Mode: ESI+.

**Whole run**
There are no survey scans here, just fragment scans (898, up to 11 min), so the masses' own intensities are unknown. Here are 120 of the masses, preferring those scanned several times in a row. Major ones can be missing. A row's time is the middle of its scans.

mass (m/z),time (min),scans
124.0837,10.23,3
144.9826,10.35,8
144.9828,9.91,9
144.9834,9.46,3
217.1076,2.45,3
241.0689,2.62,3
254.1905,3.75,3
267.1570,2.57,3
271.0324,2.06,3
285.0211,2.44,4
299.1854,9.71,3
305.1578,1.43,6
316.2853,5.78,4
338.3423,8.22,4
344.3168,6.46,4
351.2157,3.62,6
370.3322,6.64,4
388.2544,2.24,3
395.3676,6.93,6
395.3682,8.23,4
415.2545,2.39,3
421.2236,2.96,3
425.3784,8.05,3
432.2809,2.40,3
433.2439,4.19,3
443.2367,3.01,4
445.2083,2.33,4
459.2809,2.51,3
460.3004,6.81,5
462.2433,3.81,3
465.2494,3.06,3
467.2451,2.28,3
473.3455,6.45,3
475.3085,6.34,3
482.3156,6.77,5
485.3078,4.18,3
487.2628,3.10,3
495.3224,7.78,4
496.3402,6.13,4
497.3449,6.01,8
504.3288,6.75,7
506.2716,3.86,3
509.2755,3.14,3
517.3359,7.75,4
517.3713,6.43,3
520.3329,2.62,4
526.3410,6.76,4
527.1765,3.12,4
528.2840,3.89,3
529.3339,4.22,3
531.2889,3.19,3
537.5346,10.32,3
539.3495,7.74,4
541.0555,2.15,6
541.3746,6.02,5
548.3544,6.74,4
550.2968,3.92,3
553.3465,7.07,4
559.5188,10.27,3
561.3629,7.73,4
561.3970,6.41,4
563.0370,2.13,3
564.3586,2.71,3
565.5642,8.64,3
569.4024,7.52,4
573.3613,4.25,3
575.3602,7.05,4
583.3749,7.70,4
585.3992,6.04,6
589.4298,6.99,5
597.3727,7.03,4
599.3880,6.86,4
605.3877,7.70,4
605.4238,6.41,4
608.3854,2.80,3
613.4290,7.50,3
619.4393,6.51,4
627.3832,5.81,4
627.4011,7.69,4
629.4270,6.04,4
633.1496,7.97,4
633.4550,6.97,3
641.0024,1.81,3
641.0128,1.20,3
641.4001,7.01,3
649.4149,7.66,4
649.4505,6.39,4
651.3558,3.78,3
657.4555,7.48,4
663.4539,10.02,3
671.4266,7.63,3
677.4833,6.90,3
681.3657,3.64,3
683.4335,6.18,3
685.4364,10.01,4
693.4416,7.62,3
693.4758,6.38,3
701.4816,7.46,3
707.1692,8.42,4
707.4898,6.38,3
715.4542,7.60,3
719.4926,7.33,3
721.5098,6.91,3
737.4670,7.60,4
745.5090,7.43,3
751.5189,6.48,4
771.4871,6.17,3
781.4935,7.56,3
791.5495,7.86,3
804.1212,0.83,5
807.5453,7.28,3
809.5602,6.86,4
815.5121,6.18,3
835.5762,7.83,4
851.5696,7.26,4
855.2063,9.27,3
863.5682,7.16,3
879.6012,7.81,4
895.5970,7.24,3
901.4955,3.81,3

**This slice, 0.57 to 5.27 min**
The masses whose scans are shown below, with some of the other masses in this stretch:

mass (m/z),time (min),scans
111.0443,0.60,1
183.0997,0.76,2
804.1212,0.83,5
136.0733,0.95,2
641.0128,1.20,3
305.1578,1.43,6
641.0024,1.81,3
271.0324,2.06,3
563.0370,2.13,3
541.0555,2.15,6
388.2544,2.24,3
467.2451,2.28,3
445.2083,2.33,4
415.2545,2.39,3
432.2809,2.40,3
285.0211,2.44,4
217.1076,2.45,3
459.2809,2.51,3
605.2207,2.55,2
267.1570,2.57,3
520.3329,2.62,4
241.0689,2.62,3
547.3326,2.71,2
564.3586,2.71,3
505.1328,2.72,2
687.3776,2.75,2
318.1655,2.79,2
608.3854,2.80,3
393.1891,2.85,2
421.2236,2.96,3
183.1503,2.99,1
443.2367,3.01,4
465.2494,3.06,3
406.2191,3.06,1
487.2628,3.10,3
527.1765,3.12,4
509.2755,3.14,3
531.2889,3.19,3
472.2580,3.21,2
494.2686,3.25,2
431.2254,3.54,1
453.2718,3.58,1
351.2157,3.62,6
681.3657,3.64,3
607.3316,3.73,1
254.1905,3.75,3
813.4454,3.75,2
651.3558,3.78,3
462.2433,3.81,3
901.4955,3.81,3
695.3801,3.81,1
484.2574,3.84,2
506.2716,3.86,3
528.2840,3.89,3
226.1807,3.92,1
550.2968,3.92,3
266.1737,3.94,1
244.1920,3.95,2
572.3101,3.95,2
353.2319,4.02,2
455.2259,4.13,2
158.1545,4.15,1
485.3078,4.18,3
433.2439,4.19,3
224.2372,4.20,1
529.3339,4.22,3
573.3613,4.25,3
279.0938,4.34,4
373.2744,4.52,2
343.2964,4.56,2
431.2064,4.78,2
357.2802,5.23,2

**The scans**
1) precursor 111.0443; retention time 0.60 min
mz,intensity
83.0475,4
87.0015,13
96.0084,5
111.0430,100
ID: Ion formula C6H7O2+; adduct and structure open. This scan alone may not settle the call.

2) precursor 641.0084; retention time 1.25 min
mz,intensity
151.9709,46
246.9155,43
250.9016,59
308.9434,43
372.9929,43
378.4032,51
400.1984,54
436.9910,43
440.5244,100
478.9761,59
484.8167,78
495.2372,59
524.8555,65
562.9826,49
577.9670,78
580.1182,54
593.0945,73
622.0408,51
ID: Likely inorganic or metal-containing ion. Confidence 0.65.

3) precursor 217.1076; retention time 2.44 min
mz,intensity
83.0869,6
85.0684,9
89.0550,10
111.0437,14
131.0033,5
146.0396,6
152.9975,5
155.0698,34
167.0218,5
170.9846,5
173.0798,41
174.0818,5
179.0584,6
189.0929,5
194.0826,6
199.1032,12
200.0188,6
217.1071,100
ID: Ion formula C10H17O5+; adduct and structure open. This scan alone may not settle the call.

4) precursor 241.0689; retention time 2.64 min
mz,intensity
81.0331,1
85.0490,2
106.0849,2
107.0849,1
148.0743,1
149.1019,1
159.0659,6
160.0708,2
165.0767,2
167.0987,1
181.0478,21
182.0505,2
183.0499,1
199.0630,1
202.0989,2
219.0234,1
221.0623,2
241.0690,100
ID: [M+Na]+ of C9H14O6, probably triacetin, CC(=O)OCC(COC(C)=O)OC(C)=O. Confidence 0.84. Class: Glycerolipids. This scan alone may not settle the call.
Peak formulas, by exact mass:
- m/z 81.0331 C5H5O+ loss of C4H9NaO5
- m/z 181.0478 C7H10NaO4+ loss of C2H4O2
- m/z 241.0690 C9H14NaO6+ (precursor)
Candidates for C9H14O6 [M+Na]+, with the chance of each:
- triacetin, CC(=O)OCC(COC(C)=O)OC(C)=O 84%
- other 16%

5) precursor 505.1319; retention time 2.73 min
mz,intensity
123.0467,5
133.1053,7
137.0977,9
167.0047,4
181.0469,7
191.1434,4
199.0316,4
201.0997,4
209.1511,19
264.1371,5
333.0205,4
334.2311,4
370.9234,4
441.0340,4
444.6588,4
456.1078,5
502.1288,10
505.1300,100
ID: Ion formula probably C22H26NaO12+. This scan alone may not settle the call.

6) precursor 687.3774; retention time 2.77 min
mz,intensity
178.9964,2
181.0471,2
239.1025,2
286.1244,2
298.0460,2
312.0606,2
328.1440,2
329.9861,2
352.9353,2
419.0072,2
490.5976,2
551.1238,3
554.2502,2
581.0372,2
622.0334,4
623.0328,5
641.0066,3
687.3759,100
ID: Ion formula probably C29H60NaO16+. Another ion of the same compound would help confirm this.

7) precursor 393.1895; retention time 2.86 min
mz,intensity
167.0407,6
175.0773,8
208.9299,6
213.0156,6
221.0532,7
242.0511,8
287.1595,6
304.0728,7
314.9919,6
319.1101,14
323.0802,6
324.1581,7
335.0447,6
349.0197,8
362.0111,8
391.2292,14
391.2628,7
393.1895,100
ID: Ion formula C19H30NaO7+; adduct and structure open. Another ion of the same compound would help confirm this.

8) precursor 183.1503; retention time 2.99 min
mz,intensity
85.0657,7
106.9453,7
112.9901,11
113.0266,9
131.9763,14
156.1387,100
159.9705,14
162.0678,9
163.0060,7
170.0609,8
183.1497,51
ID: Precursor loses HCN to 156.1387. By mass alone: 156.1387 C9H18NO+. No confident formula. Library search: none.

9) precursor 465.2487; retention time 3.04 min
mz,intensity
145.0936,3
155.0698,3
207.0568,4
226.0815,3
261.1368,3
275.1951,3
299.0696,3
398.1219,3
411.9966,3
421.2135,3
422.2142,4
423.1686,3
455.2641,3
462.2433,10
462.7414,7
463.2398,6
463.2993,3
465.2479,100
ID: By mass alone: 155.0698 C8H11O3+. No confident formula. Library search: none.

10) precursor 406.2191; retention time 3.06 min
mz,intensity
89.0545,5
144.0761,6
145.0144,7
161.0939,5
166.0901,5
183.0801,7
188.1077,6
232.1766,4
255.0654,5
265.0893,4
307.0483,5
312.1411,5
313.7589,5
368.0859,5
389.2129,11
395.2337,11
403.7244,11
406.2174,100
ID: Ion formula probably C20H33NNaO6+. Another ion of the same compound would help confirm this.

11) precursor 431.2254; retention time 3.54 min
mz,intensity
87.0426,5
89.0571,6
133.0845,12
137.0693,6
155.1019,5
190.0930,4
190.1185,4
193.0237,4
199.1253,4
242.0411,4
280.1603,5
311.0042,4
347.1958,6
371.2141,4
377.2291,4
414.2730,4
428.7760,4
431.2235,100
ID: Ion formula C19H36NaO9+; adduct and structure open. Another ion of the same compound would help confirm this.

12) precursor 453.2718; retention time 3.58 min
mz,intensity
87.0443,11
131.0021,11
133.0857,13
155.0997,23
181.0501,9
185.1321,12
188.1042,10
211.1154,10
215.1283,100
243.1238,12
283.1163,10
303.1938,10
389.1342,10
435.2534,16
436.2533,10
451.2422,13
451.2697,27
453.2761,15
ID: Ion formula probably C21H41O10+. This scan alone may not settle the call. Confidence 0.68.
Peak formulas, by exact mass:
- m/z 87.0443 C4H7O2+
- m/z 133.0857 C6H13O3+
- m/z 181.0501 C9H9O4+
- m/z 185.1321 C14H17+
- m/z 215.1283 C11H19O4+
- m/z 303.1938 C19H27O3+
Candidates for C21H40O10 [M+H]+, with the chance of each:
- O=C(O)CCCCCCCC(=O)OCCOCCOCCOCCOCCOCCO (in silico) 13%
- other 87%

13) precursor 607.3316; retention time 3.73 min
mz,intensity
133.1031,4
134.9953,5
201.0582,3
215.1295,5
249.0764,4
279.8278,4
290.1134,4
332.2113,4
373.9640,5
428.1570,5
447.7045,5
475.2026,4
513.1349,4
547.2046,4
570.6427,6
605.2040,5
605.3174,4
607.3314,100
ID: Ion formula probably C27H52NaO13+. Another ion of the same compound would help confirm this.

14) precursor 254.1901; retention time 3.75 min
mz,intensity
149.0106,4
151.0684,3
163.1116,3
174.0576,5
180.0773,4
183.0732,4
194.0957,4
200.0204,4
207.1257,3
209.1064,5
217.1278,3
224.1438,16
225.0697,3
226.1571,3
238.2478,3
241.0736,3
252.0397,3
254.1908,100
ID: Ion formula probably C18H24N+.

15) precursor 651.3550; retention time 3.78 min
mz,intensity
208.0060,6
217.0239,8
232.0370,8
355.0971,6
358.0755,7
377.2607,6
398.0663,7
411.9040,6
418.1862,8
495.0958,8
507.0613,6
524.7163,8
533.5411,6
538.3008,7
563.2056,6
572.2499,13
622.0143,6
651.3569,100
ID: Ion formula C29H56NaO14+; adduct and structure open. Another ion of the same compound would help confirm this.

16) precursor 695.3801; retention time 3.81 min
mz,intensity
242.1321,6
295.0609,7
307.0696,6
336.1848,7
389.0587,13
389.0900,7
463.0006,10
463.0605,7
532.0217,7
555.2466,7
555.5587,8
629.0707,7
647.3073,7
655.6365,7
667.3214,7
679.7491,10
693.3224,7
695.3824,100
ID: Ion formula probably C31H60NaO15+. Another ion of the same compound would help confirm this.

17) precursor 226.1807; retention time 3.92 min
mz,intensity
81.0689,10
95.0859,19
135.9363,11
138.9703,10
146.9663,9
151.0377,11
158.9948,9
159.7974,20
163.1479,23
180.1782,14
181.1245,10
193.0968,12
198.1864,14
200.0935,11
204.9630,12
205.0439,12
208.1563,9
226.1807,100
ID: Ion formula probably C13H24NO2+.

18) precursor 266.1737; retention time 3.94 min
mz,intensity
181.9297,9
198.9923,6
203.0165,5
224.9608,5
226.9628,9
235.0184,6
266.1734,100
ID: Ion formula probably C13H25NNaO3+. Another ion of the same compound would help confirm this.

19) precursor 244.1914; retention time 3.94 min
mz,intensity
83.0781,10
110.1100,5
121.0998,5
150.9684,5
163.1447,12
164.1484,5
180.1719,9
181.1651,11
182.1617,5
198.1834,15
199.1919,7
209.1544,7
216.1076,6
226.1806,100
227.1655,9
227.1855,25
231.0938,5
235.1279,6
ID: C13H26NO3+; most likely C13H25NO3 as [M+H]+. No structure assigned. This scan alone may not settle the call. Confidence 0.86.
Peak formulas, by exact mass:
- m/z 226.1806 C13H24NO2+ loss of H2O
Candidates for C13H25NO3 [M+H]+, with the chance of each:
- N-Undecanoylglycine, CCCCCCCCCCC(=O)NCC(=O)O 31%
- other 69%

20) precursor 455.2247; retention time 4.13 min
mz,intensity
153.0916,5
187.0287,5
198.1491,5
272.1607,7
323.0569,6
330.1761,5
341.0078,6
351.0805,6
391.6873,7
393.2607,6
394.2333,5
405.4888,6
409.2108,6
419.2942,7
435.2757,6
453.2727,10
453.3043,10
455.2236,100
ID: Ion formula probably C21H36NaO9+. This scan alone may not settle the call.

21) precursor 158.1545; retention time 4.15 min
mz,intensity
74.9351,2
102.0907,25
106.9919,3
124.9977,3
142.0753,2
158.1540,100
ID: C9H20NO+; most likely C9H19NO as [M+H]+. No structure assigned. This scan alone may not settle the call. Confidence 0.81.
Peak formulas, by exact mass:
- m/z 102.0907 C5H12NO+ loss of C4H8
- m/z 158.1540 C9H20NO+ (precursor)

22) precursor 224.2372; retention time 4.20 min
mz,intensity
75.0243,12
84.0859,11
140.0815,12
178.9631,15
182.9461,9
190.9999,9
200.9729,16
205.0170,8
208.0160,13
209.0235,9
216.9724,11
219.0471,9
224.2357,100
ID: Ion formula probably C15H30N+. This scan alone may not settle the call.

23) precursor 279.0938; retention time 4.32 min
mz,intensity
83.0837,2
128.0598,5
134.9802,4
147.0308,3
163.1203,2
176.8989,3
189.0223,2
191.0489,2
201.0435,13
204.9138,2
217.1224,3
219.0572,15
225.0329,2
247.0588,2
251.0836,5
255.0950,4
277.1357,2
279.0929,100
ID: Ion formula probably C18H16OP+. This scan alone may not settle the call.

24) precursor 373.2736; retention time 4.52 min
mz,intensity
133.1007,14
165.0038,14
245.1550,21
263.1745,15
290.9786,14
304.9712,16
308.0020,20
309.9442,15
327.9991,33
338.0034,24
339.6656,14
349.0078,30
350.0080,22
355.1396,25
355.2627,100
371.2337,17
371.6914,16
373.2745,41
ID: Ion formula C24H37O3+; adduct and structure open. Much of the strong signal is not assigned to this ion.

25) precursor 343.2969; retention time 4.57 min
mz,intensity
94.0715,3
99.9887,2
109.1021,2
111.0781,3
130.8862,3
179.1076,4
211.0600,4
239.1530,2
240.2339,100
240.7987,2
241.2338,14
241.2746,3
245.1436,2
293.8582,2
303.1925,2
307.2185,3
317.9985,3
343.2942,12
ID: Ion formula C19H39N2O3+; adduct and structure open. This scan alone may not settle the call.

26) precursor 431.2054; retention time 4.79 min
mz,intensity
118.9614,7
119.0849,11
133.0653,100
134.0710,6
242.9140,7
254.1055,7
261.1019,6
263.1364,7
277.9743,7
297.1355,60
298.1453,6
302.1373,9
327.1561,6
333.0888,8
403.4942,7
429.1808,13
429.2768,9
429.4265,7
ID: Ion formula probably C24H31O7+. This scan alone may not settle the call. Confidence 0.80.
Peak formulas, by exact mass:
- m/z 119.0849 C9H11+
- m/z 133.0653 C9H9O+

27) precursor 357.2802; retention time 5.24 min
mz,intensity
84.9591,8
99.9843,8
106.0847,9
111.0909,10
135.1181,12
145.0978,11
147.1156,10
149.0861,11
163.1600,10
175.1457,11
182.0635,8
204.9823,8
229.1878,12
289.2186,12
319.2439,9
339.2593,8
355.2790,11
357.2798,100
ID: Ion formula probably C24H37O2+. This scan alone may not settle the call.

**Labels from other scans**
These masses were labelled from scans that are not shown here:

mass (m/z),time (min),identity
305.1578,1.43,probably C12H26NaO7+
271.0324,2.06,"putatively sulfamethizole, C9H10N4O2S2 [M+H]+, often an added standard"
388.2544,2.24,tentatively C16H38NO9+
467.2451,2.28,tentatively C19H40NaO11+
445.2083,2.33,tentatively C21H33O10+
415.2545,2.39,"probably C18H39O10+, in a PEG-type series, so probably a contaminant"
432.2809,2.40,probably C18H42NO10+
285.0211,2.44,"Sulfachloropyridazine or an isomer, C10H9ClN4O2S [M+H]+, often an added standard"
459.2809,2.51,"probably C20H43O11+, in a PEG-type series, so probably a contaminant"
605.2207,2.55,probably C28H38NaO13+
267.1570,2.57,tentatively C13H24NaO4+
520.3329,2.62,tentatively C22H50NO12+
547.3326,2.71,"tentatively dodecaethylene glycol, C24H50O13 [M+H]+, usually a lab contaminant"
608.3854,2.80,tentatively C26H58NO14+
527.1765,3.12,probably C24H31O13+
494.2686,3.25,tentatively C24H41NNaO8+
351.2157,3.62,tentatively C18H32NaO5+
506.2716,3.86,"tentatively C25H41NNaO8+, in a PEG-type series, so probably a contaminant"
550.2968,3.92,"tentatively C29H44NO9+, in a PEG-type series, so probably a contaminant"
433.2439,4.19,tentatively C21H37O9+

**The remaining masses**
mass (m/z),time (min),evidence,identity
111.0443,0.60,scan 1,probably C6H7O2+
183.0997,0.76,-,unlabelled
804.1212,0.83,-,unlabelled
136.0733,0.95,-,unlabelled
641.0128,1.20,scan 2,probably an inorganic or metal-containing ion
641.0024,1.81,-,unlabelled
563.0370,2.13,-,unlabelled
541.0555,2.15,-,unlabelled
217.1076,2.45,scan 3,probably C10H17O5+
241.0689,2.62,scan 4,"likely triacetin, C9H14O6 [M+Na]+"
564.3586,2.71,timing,"probably [M+NH4]+ of the molecule that gives 547.3326 (tentatively dodecaethylene glycol), usually a lab contaminant"
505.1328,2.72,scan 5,tentatively C22H26NaO12+
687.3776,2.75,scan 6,tentatively C29H60NaO16+
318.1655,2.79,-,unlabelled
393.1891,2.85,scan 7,probably C19H30NaO7+
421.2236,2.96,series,"likely an ethoxylated polymer, in a series 44.026 Da apart in neutral mass"
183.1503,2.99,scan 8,unlabelled
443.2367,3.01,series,"likely an ethoxylated polymer, in a series 44.026 Da apart in neutral mass"
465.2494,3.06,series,"likely an ethoxylated polymer, in a series 44.026 Da apart in neutral mass"
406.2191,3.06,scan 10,tentatively C20H33NNaO6+
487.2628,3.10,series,"likely an ethoxylated polymer, in a series 44.026 Da apart in neutral mass"
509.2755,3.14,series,"likely an ethoxylated polymer, in a series 44.026 Da apart in neutral mass"
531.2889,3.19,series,"likely an ethoxylated polymer, in a series 44.026 Da apart in neutral mass"
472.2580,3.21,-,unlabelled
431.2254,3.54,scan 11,probably C19H36NaO9+
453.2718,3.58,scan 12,tentatively C21H41O10+
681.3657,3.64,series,"likely an ethoxylated polymer, in a series 44.026 Da apart in neutral mass"
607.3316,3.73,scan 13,tentatively C27H52NaO13+
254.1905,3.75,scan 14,tentatively C18H24N+
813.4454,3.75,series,"likely an ethoxylated polymer, in a series 44.026 Da apart in neutral mass"
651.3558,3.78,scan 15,probably C29H56NaO14+
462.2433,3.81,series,"likely an ethoxylated polymer, in a series 44.026 Da apart in neutral mass"
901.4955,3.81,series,"likely an ethoxylated polymer, in a series 44.026 Da apart in neutral mass"
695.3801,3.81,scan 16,tentatively C31H60NaO15+
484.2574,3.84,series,"likely an ethoxylated polymer, in a series 44.026 Da apart in neutral mass"
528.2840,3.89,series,"likely an ethoxylated polymer, in a series 44.026 Da apart in neutral mass"
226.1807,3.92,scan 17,tentatively C13H24NO2+
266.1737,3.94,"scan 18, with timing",probably [M+Na]+ of the molecule that gives 244.1920 (C13H25NO3)
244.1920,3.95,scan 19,probably C13H25NO3 [M+H]+
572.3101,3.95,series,"likely an ethoxylated polymer, in a series 44.026 Da apart in neutral mass"
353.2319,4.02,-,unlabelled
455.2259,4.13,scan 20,tentatively C21H36NaO9+
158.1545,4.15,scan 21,probably C9H19NO [M+H]+
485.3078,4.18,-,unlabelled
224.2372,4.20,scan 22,tentatively C15H30N+
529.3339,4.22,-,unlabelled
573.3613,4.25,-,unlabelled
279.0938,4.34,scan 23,tentatively C18H16OP+
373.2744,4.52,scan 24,probably C24H37O3+ (the spectrum may be mixed)
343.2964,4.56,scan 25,probably C19H39N2O3+
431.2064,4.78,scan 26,tentatively C24H31O7+
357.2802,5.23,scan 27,tentatively C24H37O2+

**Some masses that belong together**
- At 2.71 min, 2 masses probably come from one molecule, tentatively dodecaethylene glycol (C24H50O13), usually a lab contaminant: 547.3326 [M+H]+ and 564.3586 [M+NH4]+.
- At 3.95 min, 2 masses probably come from one molecule, C13H25NO3: 244.1920 [M+H]+ and 266.1737 [M+Na]+.